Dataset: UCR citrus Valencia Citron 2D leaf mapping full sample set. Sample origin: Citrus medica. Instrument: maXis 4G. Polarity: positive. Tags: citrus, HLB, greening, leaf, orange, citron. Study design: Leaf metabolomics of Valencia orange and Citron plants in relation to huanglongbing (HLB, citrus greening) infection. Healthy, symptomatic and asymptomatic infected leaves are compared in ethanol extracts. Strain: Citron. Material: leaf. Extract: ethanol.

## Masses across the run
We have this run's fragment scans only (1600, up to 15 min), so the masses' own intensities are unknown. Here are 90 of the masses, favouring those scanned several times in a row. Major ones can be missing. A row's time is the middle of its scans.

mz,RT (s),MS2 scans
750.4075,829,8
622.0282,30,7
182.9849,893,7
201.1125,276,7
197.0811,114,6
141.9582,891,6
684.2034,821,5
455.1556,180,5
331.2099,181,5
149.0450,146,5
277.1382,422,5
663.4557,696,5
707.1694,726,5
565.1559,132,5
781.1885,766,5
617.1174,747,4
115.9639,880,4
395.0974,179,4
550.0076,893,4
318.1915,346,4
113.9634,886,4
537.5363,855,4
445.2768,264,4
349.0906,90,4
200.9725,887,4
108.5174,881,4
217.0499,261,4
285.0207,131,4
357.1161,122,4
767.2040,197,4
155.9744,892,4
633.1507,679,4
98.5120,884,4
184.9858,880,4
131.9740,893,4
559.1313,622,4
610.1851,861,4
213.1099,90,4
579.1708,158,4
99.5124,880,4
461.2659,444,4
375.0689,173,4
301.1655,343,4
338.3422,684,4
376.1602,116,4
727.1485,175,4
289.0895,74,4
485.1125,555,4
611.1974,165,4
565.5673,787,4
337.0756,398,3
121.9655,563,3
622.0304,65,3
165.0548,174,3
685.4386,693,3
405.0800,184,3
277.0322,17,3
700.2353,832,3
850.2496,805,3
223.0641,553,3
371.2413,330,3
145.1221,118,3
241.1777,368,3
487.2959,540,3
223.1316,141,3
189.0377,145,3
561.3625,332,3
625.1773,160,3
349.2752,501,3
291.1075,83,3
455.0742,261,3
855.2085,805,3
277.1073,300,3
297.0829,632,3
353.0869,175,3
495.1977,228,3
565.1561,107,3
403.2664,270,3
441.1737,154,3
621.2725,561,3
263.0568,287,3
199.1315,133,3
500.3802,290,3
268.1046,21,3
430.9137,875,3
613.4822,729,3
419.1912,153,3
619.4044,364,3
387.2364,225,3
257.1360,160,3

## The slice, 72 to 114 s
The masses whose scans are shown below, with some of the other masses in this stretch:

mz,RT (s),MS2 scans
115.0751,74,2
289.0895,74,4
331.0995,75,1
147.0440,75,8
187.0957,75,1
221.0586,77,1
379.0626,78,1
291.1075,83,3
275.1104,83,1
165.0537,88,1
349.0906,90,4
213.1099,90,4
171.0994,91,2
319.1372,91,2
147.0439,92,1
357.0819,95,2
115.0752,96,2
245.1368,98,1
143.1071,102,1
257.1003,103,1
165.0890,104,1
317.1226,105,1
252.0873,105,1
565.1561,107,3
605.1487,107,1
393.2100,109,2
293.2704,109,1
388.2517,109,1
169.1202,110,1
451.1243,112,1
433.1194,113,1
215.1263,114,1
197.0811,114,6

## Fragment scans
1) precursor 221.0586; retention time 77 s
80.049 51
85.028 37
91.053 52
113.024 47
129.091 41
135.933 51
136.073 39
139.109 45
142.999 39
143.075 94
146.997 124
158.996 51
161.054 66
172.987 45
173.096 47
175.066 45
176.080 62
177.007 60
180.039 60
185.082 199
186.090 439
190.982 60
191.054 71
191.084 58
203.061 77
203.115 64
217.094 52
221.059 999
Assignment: Ion formula probably C10H10ClN4+.

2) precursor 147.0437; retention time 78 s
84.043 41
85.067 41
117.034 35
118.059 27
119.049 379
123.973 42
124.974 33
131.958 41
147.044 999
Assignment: Composition C9H7O2+; not identified further.
Peak assignments:
m/z 147.044 C9H7O2+ (precursor)
m/z 119.049 C8H7O+ (CO lost)
m/z 117.034 C8H5O+ (CH2O lost)

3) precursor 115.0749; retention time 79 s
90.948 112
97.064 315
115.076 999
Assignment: Likely formula C6H10O2 ([M+H]+, ion C6H11O2+).
Peak assignments:
m/z 115.076 C6H11O2+ (precursor)
m/z 97.064 C6H9O+ (H2O lost)
Chance of each structure for C6H10O2 [M+H]+:
Hexane-2,5-dione, CC(=O)CCC(C)=O (18%)
5-Hexanolide, CC1CCCC(=O)O1 (4%)
Gamma-Caprolactone, CCC1CCC(=O)O1 (3%)
something else (75%)

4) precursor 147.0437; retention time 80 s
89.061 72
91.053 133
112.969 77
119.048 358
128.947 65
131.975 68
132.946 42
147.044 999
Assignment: Composition C9H7O2+; not identified further.
Peak assignments:
m/z 147.044 C9H7O2+ (precursor)
m/z 119.048 C8H7O+ (CO lost)
m/z 91.053 C7H7+ (C2O2 lost)

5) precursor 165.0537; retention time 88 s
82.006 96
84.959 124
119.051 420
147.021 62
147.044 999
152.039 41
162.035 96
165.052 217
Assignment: Composition C9H9O3+; not identified further. This scan alone may not settle the call.
Peak assignments:
m/z 165.052 C9H9O3+ (precursor)
m/z 147.044 C9H7O2+ (H2O lost)

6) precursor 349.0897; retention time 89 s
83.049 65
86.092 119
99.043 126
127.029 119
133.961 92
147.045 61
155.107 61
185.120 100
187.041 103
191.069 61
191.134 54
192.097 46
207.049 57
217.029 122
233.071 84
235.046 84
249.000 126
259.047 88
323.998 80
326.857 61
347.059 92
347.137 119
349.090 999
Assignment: Ion formula probably C15H18NaO8+. This scan alone may not settle the call.

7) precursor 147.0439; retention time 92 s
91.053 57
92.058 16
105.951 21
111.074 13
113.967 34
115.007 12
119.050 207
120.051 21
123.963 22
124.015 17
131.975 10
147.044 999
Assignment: Composition C9H7O2+; not identified further. This scan alone may not settle the call.

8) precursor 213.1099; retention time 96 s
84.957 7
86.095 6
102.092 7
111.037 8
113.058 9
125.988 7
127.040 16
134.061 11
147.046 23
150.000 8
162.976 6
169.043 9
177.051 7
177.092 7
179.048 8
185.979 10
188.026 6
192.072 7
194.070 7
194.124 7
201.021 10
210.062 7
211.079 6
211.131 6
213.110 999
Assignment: Unknown.

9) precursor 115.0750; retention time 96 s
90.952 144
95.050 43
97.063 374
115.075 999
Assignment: Likely formula C6H10O2 ([M+H]+, ion C6H11O2+).
Peak assignments:
m/z 115.075 C6H11O2+ (precursor)
m/z 97.063 C6H9O+ (H2O lost)
Chance of each structure for C6H10O2 [M+H]+:
Gamma-Caprolactone, CCC1CCC(=O)O1 (30%)
Adipaldehyde, O=CCCCCC=O (4%)
3-hydroperoxyhexa-1,5-diene, C=CCC(C=C)OO (3%)
something else (63%)

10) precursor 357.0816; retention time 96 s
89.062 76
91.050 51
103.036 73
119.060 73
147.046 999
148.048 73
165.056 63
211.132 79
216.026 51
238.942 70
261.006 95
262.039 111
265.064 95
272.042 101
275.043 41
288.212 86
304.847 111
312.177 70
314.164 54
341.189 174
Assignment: Composition C15H17O10+; not identified further. This scan alone may not settle the call. Some main peaks are unassigned, so the spectrum may be mixed.

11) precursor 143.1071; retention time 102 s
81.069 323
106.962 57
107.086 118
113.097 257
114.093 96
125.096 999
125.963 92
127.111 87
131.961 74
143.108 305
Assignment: Likely formula C8H14O2 ([M+H]+, ion C8H15O2+).
Peak assignments:
m/z 143.108 C8H15O2+ (precursor)
m/z 125.096 C8H13O+ (H2O lost)
m/z 113.097 C7H13O+ (CH2O lost)
m/z 107.086 C8H11+ (2 H2O lost)
m/z 81.069 C6H9+ (C2H6O2 lost)

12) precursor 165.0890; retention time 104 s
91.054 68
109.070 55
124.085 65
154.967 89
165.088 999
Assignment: Comes out with scan 11, and the two masses fit one molecule, C8H14O2, as [M+H]+ there and [M+Na]+ here. The ion is then C8H14NaO2+.

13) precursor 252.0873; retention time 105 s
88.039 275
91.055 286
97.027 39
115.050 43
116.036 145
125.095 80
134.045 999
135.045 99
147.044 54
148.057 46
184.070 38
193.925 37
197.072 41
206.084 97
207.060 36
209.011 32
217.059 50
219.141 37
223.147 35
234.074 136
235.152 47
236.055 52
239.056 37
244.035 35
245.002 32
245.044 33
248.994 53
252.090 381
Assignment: Likely Phenylacetylaspartic acid, O=C(O)CC(NC(=O)Cc1ccccc1)C(=O)O (C12H13NO5, [M+H]+). Class: Carboxylic acids and derivatives.
Peak assignments:
m/z 236.055 C11H10NO5+ (CH4 lost)
m/z 234.074 C12H12NO4+ (H2O lost)
m/z 147.044 C9H7O2+ (C3H7NO3 lost)
m/z 134.045 C4H8NO4+ (piece *NC(CC(=O)O)C(=O)O)
m/z 91.055 C7H7+ benzyl/tropylium
m/z 88.039 C3H6NO2+ (C9H8O3 lost)
Chance of each structure for C12H13NO5 [M+H]+:
Phenylacetylaspartic acid, O=C(O)CC(NC(=O)Cc1ccccc1)C(=O)O (87%)
something else (13%)

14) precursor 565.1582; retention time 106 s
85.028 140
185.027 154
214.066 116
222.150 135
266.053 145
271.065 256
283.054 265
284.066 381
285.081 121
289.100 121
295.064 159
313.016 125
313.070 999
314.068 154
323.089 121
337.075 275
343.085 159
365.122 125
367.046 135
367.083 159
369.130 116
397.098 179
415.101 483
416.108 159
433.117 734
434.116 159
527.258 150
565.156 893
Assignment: Likely formula C26H28O14 ([M+H]+, ion C26H29O14+).
Peak assignments:
m/z 565.156 C26H29O14+ (precursor)
m/z 415.101 C21H19O9+ (C5H10O5 lost)
m/z 397.098 C14H21O13+ (C12H8O lost)
m/z 369.130 C21H21O6+ (C5H8O8 lost)
m/z 367.083 C13H19O12+ (C13H10O2 lost)
m/z 365.122 C18H21O8+
m/z 343.085 C11H19O12+
m/z 337.075 C12H17O11+
m/z 323.089 C19H15O5+
m/z 313.070 C17H13O6+
m/z 313.016 C12H9O10+
m/z 295.064 C10H15O10+
m/z 289.100 C23H13+
m/z 285.081 C9H17O10+
m/z 271.065 C8H15O10+
m/z 185.027 C4H9O8+
m/z 85.028 C4H5O2+

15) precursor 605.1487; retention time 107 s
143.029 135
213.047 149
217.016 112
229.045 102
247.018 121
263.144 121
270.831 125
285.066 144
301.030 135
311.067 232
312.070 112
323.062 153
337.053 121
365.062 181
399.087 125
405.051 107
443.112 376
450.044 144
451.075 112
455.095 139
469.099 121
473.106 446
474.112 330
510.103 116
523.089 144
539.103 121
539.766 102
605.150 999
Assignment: Ion formula probably C26H30NaO15+. This scan alone may not settle the call.
Peak assignments:
m/z 605.150 C26H30NaO15+ (precursor)
m/z 469.099 C20H21O13+ (C6H9NaO2 lost)
m/z 365.062 C18H14NaO7+
m/z 323.062 C11H15O11+
m/z 263.144 C19H19O+
m/z 229.045 C11H10NaO4+

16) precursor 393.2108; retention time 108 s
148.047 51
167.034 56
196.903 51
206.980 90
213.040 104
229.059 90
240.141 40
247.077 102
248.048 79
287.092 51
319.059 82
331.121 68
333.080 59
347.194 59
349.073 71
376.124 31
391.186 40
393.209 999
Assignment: Ion formula probably C16H34NaO9+. This ion alone may not settle the call.

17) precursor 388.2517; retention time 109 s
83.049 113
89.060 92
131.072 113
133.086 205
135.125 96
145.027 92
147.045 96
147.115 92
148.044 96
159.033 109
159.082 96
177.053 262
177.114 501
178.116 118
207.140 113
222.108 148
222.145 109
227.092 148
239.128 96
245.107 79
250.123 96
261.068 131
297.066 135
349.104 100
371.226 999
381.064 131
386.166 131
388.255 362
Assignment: Composition C16H38NO9+; not identified further. Class: Organooxygen compounds. This scan alone may not settle the call.
Peak assignments:
m/z 388.255 C16H38NO9+ (precursor)
m/z 371.226 C16H35O9+ (NH3 lost)
m/z 177.053 C10H9O3+
m/z 147.045 C9H7O2+
m/z 133.086 C6H13O3+
m/z 89.060 C4H9O2+
m/z 83.049 C5H7O+

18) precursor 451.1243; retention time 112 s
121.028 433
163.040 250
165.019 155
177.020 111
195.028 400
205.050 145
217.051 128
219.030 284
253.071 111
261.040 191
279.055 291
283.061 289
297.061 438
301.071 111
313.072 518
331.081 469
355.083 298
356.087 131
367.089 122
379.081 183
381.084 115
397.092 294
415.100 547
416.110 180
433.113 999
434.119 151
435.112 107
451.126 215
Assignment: Likely formula C21H22O11 ([M+H]+, ion C21H23O11+). This scan alone may not settle the call.
Peak assignments:
m/z 451.126 C21H23O11+ (precursor)
m/z 433.113 C21H21O10+ (H2O lost)
m/z 415.100 C21H19O9+ (2 H2O lost)
m/z 397.092 C21H17O8+ (3 H2O lost)
m/z 379.081 C21H15O7+
m/z 355.083 C19H15O7+
m/z 331.081 C17H15O7+ (C4H8O4 lost)
m/z 313.072 C17H13O6+ (C4H10O5 lost)
m/z 301.071 C16H13O6+ (C5H10O5 lost)
m/z 297.061 C13H13O8+ (C8H10O3 lost)
m/z 283.061 C16H11O5+ (C5H12O6 lost)
m/z 261.040 C13H9O6+ (C8H14O5 lost)
m/z 253.071 C12H13O6+ (C9H10O5 lost)
m/z 219.030 C11H7O5+
m/z 205.050 C11H9O4+
m/z 195.028 C9H7O5+
m/z 165.019 C8H5O4+
m/z 163.040 C9H7O3+
m/z 121.028 C7H5O2+
Chance of each structure for C21H22O11 [M+H]+:
6C-glucosyl-2-hydroxynaringenin, O=C(CC(=O)c1c(O)cc(O)c(C2OC(CO)C(O)C(O)C2O)c1O)c1ccc(O)cc1 (12%)
Eriodictyol-8-glucoside, O=C1CC(c2ccc(O)c(O)c2)Oc2c1c(O)cc(O)c2C1OC(CO)C(O)C(O)C1O (4%)
O=C1CC(c2ccc(O)c(O)c2)Oc2cc(O)c(C3OC(CO)C(O)C(O)C3O)c(O)c21 (3%)
something else (81%)

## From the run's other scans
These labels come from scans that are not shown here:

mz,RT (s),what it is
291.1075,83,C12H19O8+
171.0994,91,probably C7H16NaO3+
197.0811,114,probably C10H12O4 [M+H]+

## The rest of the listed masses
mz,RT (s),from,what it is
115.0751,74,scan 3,probably C6H10O2 [M+H]+
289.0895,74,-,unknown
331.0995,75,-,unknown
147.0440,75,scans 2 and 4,C9H7O2+
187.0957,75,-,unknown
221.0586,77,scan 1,tentatively C10H10ClN4+
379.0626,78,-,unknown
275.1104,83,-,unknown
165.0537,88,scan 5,probably C9H9O3+
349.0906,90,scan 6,tentatively C15H18NaO8+
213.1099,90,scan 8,unknown
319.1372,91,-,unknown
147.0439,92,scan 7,probably C9H7O2+
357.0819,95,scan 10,probably C15H17O10+ (the spectrum may be mixed)
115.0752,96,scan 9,probably C6H10O2 [M+H]+
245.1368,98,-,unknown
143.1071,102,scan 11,probably C8H14O2 [M+H]+
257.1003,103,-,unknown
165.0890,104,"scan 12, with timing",probably [M+Na]+ of the molecule that gives 143.1071 (C8H14O2)
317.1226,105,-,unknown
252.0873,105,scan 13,"likely Phenylacetylaspartic acid, C12H13NO5 [M+H]+"
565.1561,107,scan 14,probably C26H28O14 [M+H]+
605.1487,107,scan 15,tentatively C26H30NaO15+
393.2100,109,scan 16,tentatively C16H34NaO9+
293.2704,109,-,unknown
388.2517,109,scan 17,probably C16H38NO9+
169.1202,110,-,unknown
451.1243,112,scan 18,probably C21H22O11 [M+H]+
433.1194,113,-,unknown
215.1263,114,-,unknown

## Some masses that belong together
- At 102 s, 2 masses probably come from one molecule, C8H14O2: 143.1071 [M+H]+ and 165.0890 [M+Na]+.